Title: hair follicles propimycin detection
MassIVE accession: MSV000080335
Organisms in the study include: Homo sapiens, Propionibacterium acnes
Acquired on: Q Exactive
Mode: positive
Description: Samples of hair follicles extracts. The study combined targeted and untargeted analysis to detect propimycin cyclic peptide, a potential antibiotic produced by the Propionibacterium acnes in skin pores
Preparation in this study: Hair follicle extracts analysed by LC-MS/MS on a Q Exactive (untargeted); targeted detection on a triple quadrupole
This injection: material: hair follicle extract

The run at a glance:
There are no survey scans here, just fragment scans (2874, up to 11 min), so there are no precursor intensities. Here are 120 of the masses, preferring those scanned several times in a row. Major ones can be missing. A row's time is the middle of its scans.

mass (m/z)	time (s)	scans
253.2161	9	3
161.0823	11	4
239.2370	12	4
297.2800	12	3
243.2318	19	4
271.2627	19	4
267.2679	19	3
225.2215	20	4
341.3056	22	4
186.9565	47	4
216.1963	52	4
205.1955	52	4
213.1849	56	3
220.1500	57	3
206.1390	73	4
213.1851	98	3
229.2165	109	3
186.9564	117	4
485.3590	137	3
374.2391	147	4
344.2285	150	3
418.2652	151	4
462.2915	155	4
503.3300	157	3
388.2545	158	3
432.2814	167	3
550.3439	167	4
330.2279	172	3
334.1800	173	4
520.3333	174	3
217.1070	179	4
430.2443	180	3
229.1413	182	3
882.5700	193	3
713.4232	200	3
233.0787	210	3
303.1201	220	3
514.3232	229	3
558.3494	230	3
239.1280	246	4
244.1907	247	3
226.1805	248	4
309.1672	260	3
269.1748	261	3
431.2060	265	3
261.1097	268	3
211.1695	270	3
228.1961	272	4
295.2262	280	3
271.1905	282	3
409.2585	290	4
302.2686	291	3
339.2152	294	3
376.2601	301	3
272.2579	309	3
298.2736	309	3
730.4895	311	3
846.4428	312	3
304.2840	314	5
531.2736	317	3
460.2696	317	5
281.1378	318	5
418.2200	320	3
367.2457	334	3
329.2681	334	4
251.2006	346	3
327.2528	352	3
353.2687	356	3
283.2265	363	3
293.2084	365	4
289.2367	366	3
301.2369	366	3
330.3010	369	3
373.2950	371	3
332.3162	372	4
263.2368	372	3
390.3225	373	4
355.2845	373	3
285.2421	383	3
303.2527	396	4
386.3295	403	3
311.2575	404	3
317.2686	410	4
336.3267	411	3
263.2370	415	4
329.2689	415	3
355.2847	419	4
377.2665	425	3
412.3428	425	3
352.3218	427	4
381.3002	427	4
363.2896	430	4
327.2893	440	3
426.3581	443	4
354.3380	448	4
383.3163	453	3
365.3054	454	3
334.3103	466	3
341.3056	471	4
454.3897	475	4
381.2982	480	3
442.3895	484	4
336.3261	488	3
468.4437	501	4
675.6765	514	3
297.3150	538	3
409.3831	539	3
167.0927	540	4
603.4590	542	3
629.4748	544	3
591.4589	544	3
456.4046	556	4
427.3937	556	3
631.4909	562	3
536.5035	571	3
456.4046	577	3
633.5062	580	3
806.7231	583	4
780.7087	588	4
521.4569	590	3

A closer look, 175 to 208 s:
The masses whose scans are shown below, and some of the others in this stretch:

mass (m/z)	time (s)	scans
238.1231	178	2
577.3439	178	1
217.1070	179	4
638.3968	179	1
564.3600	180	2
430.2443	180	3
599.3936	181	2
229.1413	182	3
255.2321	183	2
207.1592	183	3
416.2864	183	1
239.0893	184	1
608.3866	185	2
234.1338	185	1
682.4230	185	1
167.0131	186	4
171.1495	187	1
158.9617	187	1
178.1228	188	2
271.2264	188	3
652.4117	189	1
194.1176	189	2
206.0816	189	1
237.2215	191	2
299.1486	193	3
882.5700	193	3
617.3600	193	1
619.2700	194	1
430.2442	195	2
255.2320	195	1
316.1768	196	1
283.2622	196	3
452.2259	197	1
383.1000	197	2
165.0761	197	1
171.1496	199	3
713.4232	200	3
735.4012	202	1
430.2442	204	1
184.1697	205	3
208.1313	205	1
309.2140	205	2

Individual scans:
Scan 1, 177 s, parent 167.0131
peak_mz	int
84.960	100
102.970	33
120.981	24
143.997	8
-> Reads as inorganic or metal-containing ion.

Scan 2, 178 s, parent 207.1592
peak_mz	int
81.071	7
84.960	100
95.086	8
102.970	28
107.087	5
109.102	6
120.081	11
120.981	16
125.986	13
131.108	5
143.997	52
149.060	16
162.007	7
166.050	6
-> By mass alone: 120.081 C8H10N+. Formula: undetermined. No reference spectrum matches.

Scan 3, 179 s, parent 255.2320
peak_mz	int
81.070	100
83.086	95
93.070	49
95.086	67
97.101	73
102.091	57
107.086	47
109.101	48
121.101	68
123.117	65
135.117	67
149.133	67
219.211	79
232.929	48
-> The ion is C16H31O2+. Likely class: Fatty Acyls.
Fragment ions: 81.070 C6H9+ loss of C10H22O2; 83.086 C6H11+ loss of C10H20O2; 93.070 C7H9+; 95.086 C7H11+ loss of C9H20O2; 97.101 C7H13+ loss of C9H18O2; 107.086 C8H11+; 109.101 C8H13+ loss of C8H18O2; 219.211 C16H27+ loss of 2 H2O

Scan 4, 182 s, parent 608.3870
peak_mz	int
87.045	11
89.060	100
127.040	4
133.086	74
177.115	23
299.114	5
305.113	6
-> The ion is C26H58NO14+. Likely class: Organooxygen compounds.
Fragment ions: 87.045 C4H7O2+; 89.060 C4H9O2+; 133.086 C6H13O3+; 177.115 C11H15NO+•; 299.114 C14H19O7+

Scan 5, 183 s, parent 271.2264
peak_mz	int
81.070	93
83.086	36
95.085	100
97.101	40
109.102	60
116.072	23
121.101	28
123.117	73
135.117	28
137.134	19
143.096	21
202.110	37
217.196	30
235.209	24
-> The ion is C16H31O3+. Another ion of the same compound would help confirm this.
Fragment ions: 81.070 C6H9+ loss of C10H22O3; 83.086 C6H11+ loss of C10H20O3; 95.085 C7H11+ loss of C9H20O3; 97.101 C7H13+ loss of C9H18O3; 217.196 C16H25+ loss of 3 H2O

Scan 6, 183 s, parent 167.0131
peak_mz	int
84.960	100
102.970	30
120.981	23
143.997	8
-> Reads as inorganic or metal-containing ion.

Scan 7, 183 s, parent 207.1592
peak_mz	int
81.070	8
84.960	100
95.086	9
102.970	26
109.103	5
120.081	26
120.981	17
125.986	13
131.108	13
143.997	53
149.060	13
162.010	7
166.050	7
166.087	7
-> By mass alone: 120.081 C8H10N+. Commonly read as 120.081 (phenylalanine immonium), though other structures fit. Formula: undetermined. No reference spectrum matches.

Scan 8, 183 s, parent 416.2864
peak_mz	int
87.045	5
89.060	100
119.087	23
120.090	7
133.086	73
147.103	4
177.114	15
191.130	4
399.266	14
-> Likely formula C18H38O9 ([M+NH4]+, ion C18H42NO9+). Likely class: Organooxygen compounds.
Possible structures for C18H38O9 [M+NH4]+ (probability): 0.13 CC(O)COC(C)COCCOCCOCCOCCOCCOCCO (in silico); 0.05 COCCOCCOCCOCCOCCOCCOCCOCCCO; 0.05 COCCOCCOCCOCCOCCOCCOCCOCCOC; 0.03 CC(CO)OCC(C)OCCOCCOCCOCCOCCOCCO (in silico); 0.74 none of these
Fragment ions: 87.045 C4H7O2+; 89.060 C4H9O2+; 133.086 C6H13O3+; 177.114 C11H15NO+•

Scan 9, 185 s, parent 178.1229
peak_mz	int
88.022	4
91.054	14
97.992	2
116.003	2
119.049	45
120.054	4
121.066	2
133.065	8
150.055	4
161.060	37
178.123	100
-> The ion is C11H16NO+.
Fragment ions: 91.054 C7H7+ loss of C4H9NO; 119.049 C8H7O+ loss of C3H9N; 133.065 C9H9O+ loss of C2H7N; 178.123 C11H16NO+ (precursor)

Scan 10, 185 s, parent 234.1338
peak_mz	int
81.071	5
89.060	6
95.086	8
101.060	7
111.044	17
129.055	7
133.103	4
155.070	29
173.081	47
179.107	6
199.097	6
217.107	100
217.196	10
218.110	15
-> The ion is C10H20NO5+.
Fragment ions: 81.071 C6H9+ loss of C4H11NO5; 89.060 C4H9O2+ loss of C6H11NO3; 95.086 C7H11+ loss of C3H9NO5; 101.060 C5H9O2+ loss of C5H11NO3; 111.044 C6H7O2+; 129.055 C6H9O3+ loss of C4H11NO2; 155.070 C8H11O3+; 173.081 C8H13O4+ loss of C2H7NO; 199.097 C10H15O4+ loss of H2O + NH3; 217.107 C10H17O5+ loss of NH3

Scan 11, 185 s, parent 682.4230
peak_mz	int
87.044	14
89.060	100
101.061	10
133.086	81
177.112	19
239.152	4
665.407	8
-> Likely formula C29H60O16 ([M+NH4]+, ion C29H64NO16+).
Possible structures for C29H60O16 [M+NH4]+ (probability): 0.09 OCCOCCOCCOCCOCCOCCOCCOCC(O)COCCOCCOCCOCCOCCOCCO (in silico); 0.05 COC(O)COCCOCCOCCOCCOCCOCCOCCOCCOCCOCCOCCOCCOCCO; 0.03 OCCOCCOCCOCCOCCOCCOCC(O)CC(O)COCCOCCOCCOCCOCCOCCO (in silico); 0.83 none of these
Fragment ions: 87.044 C4H7O2+; 89.060 C4H9O2+; 101.061 C5H9O2+; 133.086 C6H13O3+; 177.112 C8H17O4+

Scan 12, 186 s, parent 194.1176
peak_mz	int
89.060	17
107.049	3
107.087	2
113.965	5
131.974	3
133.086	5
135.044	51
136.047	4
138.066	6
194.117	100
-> The ion is C11H16NO2+.
Fragment ions: 107.049 C7H7O+ loss of C4H9NO; 135.044 C8H7O2+ loss of C3H9N; 194.117 C11H16NO2+ (precursor)

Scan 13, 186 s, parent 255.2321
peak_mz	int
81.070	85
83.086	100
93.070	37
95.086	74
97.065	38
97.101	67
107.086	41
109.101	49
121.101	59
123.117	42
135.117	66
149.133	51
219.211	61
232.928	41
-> The ion is C16H31O2+. Likely class: Fatty Acyls.
Fragment ions: 81.070 C6H9+ loss of C10H22O2; 83.086 C6H11+ loss of C10H20O2; 93.070 C7H9+; 95.086 C7H11+ loss of C9H20O2; 97.065 C6H9O+ loss of C10H22O; 97.101 C7H13+ loss of C9H18O2; 107.086 C8H11+; 109.101 C8H13+ loss of C8H18O2; 219.211 C16H27+ loss of 2 H2O

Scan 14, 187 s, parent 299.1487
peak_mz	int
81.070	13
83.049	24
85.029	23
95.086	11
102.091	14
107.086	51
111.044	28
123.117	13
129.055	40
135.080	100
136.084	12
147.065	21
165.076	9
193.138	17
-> Likely formula C15H22O6 ([M+H]+, ion C15H23O6+).
Possible structures for C15H22O6 [M+H]+ (probability): 0.08 Cc1ccc(C2OCC(O)C(C(O)C(O)CO)O2)cc1C; 0.08 Cc1ccc(C2OC(CO)C(O)C(C(O)CO)O2)cc1C; 0.06 Cc1ccc(C2OCC(O)C(C(O)C(O)CO)O2)c(C)c1; 0.78 none of these
Fragment ions: 81.070 C6H9+; 83.049 C5H7O+; 85.029 C4H5O2+; 95.086 C7H11+; 107.086 C8H11+ loss of C7H12O6; 111.044 C6H7O2+ loss of C9H16O4; 129.055 C6H9O3+ loss of C9H14O3; 135.080 C9H11O+ loss of C6H12O5; 147.065 C6H11O4+ loss of C9H12O2; 165.076 C6H13O5+ loss of C9H10O

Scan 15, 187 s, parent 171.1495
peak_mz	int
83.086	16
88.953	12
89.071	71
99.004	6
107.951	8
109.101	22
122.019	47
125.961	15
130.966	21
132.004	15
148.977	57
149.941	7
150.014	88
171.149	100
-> Ion formula probably C9H19N2O+. This spectrum alone may not be enough to confirm it. Some main peaks are unassigned, so the spectrum may be mixed.

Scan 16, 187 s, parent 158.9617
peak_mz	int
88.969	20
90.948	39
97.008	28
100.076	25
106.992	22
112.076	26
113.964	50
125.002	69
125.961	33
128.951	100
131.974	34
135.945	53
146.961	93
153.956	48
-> Reads as salt cluster ion.

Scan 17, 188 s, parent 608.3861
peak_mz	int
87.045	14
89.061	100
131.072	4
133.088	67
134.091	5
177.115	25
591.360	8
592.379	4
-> Ion formula probably C26H58NO14+. A better scan would help confirm this.

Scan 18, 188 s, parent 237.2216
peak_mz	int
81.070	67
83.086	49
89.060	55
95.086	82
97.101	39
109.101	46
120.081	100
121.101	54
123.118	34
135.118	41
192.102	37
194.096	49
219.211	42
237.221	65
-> Precursor loses H2O to 219.211. By mass alone: 109.101 C8H13+, 97.101 C7H13+, 95.086 C7H11+, 83.086 C6H11+, 81.070 C6H9+. Formula: undetermined. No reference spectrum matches.

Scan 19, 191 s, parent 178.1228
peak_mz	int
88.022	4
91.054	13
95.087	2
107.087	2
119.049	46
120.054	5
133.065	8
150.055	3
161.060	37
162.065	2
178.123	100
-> The ion is C11H16NO+.
Fragment ions: 91.054 C7H7+ loss of C4H9NO; 95.087 C7H11+ loss of C4H5NO; 119.049 C8H7O+ loss of C3H9N; 133.065 C9H9O+ loss of C2H7N; 178.123 C11H16NO+ (precursor)

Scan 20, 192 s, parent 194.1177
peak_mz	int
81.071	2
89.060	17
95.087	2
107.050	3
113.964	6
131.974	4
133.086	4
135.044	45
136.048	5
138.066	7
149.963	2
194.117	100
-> The ion is C11H16NO2+.
Fragment ions: 81.071 C6H9+ loss of C5H7NO2; 95.087 C7H11+ loss of C4H5NO2; 135.044 C8H7O2+ loss of C3H9N; 194.117 C11H16NO2+ (precursor)

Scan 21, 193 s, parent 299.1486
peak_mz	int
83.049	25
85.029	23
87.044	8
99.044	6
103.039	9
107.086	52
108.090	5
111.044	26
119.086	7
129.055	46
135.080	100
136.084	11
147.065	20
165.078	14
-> Likely formula C15H22O6 ([M+H]+, ion C15H23O6+).
Possible structures for C15H22O6 [M+H]+ (probability): 0.09 Cc1ccc(C2OCC(O)C(C(O)C(O)CO)O2)cc1C; 0.08 Cc1ccc(C2OC(CO)C(O)C(C(O)CO)O2)cc1C; 0.06 Cc1ccc(C2OCC(O)C(C(O)C(O)CO)O2)c(C)c1; 0.77 none of these
Fragment ions: 83.049 C5H7O+; 85.029 C4H5O2+; 87.044 C4H7O2+; 99.044 C5H7O2+; 103.039 C4H7O3+ loss of C11H16O3; 107.086 C8H11+ loss of C7H12O6; 111.044 C6H7O2+ loss of C9H16O4; 119.086 C9H11+ loss of C6H12O6; 129.055 C6H9O3+ loss of C9H14O3; 135.080 C9H11O+ loss of C6H12O5; 147.065 C6H11O4+ loss of C9H12O2

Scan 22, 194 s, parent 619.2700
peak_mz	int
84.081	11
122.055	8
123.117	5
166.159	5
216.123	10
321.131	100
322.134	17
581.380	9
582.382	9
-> Elutes with scan 14, and the two masses fit one molecule, C15H22O6, as [M+H]+ there and [2M+Na]+ here. Going by this scan only: By mass alone: 166.159 C11H20N+, 84.081 C5H10N+. Formula: undetermined. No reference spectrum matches.

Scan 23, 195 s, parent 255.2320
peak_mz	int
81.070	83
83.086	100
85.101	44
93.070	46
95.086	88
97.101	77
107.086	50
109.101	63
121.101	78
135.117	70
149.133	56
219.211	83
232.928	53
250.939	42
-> The ion is C16H31O2+. Likely class: Fatty Acyls.
Fragment ions: 81.070 C6H9+ loss of C10H22O2; 83.086 C6H11+ loss of C10H20O2; 85.101 C6H13+ loss of C10H18O2; 93.070 C7H9+; 95.086 C7H11+ loss of C9H20O2; 97.101 C7H13+ loss of C9H18O2; 107.086 C8H11+; 109.101 C8H13+ loss of C8H18O2; 219.211 C16H27+ loss of 2 H2O

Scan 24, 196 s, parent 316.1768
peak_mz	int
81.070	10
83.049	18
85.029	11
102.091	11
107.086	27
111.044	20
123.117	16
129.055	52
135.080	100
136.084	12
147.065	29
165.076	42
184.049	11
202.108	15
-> Likely formula C15H22O6 ([M+NH4]+, ion C15H26NO6+).
Fragment ions: 81.070 C6H9+; 83.049 C5H7O+; 85.029 C4H5O2+; 107.086 C8H11+; 111.044 C6H7O2+; 129.055 C6H9O3+ loss of C9H17NO3; 135.080 C9H11O+ loss of C6H15NO5; 147.065 C6H11O4+ loss of C9H15NO2; 165.076 C6H13O5+ loss of C9H13NO; 202.108 C9H16NO4+ loss of C6H10O2

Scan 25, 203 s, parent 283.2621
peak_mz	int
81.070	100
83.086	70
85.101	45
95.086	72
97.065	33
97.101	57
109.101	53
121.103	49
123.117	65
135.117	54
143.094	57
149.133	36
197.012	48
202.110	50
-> The ion is C18H35O2+.
Fragment ions: 81.070 C6H9+; 83.086 C6H11+; 85.101 C6H13+ loss of C12H22O2; 95.086 C7H11+ loss of C11H24O2; 97.065 C6H9O+ loss of C12H26O; 97.101 C7H13+ loss of C11H22O2; 109.101 C8H13+ loss of C10H22O2

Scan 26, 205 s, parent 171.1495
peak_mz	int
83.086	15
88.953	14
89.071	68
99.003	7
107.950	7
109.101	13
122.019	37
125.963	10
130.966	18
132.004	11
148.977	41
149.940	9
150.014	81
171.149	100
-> Ion formula probably C9H19N2O+. This spectrum alone may not be enough to confirm it. Some main peaks are unassigned, so the spectrum may be mixed.

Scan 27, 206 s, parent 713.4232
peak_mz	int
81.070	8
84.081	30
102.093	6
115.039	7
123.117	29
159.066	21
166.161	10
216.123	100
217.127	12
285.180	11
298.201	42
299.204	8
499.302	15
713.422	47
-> Ion formula probably C36H61N2O12+.
Fragment ions: 81.070 C6H9+; 84.081 C5H10N+; 115.039 C5H7O3+; 159.066 C7H11O4+; 216.123 C10H18NO4+; 285.180 C14H25N2O4+; 298.201 C16H28NO4+; 499.302 C25H43N2O8+; 713.422 C36H61N2O12+ (precursor)

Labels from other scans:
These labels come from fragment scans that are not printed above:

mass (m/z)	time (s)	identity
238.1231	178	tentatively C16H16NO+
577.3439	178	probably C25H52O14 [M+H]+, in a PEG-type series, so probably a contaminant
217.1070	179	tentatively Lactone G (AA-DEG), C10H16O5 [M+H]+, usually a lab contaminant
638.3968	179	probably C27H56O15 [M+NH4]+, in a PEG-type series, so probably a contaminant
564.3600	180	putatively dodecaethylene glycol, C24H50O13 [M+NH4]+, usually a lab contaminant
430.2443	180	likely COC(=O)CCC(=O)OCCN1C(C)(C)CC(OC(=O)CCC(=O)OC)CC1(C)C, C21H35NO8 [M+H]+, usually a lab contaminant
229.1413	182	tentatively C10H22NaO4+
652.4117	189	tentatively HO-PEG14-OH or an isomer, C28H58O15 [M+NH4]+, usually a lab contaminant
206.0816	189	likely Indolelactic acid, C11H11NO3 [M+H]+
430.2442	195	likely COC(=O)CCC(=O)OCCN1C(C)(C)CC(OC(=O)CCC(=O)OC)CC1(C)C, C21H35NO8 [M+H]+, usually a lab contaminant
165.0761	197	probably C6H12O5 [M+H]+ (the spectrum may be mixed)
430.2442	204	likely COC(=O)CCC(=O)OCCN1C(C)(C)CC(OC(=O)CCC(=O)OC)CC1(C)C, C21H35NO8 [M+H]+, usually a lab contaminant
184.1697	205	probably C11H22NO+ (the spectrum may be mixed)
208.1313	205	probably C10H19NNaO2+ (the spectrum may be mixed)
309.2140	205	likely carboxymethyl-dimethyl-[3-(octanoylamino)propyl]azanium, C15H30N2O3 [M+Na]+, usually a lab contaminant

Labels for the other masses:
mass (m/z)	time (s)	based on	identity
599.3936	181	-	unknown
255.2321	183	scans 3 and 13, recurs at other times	C16H31O2+ (perhaps background, or a peak's tail)
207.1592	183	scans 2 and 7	unknown
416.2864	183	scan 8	probably C18H38O9 [M+NH4]+
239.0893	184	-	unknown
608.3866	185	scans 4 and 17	C26H58NO14+
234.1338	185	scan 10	C10H20NO5+
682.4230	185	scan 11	probably C29H60O16 [M+NH4]+, in a PEG-type series, so probably a contaminant
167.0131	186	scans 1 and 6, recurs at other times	probably an inorganic or metal-containing ion (perhaps background, or a peak's tail)
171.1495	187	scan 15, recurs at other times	tentatively C9H19N2O+ (the spectrum may be mixed) (perhaps background, or a peak's tail)
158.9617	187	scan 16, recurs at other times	probably a salt cluster ion (perhaps background, or a peak's tail)
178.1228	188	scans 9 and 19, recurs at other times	C11H16NO+ (perhaps background, or a peak's tail)
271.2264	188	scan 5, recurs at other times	probably C16H31O3+ (perhaps background, or a peak's tail)
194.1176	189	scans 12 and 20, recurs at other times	C11H16NO2+ (perhaps background, or a peak's tail)
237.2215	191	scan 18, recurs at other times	unknown (perhaps background, or a peak's tail)
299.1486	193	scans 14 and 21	probably C15H22O6 [M+H]+
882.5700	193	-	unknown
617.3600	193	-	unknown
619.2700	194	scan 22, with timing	probably [2M+Na]+ of the molecule that gives 299.1486 (C15H22O6)
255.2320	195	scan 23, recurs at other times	C16H31O2+ (perhaps background, or a peak's tail)
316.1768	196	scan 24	probably C15H22O6 [M+NH4]+
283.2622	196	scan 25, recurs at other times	C18H35O2+ (perhaps background, or a peak's tail)
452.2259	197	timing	probably [M+Na]+ of the molecule that gives 430.2442 (C21H35NO8), usually a lab contaminant
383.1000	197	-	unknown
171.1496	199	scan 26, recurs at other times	tentatively C9H19N2O+ (the spectrum may be mixed) (perhaps background, or a peak's tail)
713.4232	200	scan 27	tentatively C36H61N2O12+
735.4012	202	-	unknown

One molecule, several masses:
- At 193 s, 2 masses probably come from one molecule, C15H22O6: 299.1486 [M+H]+ and 619.2700 [2M+Na]+.
- At 195 s, 2 masses probably come from one molecule, likely COC(=O)CCC(=O)OCCN1C(C)(C)CC(OC(=O)CCC(=O)OC)CC1(C)C (C21H35NO8), usually a lab contaminant: 430.2442 [M+H]+ and 452.2259 [M+Na]+.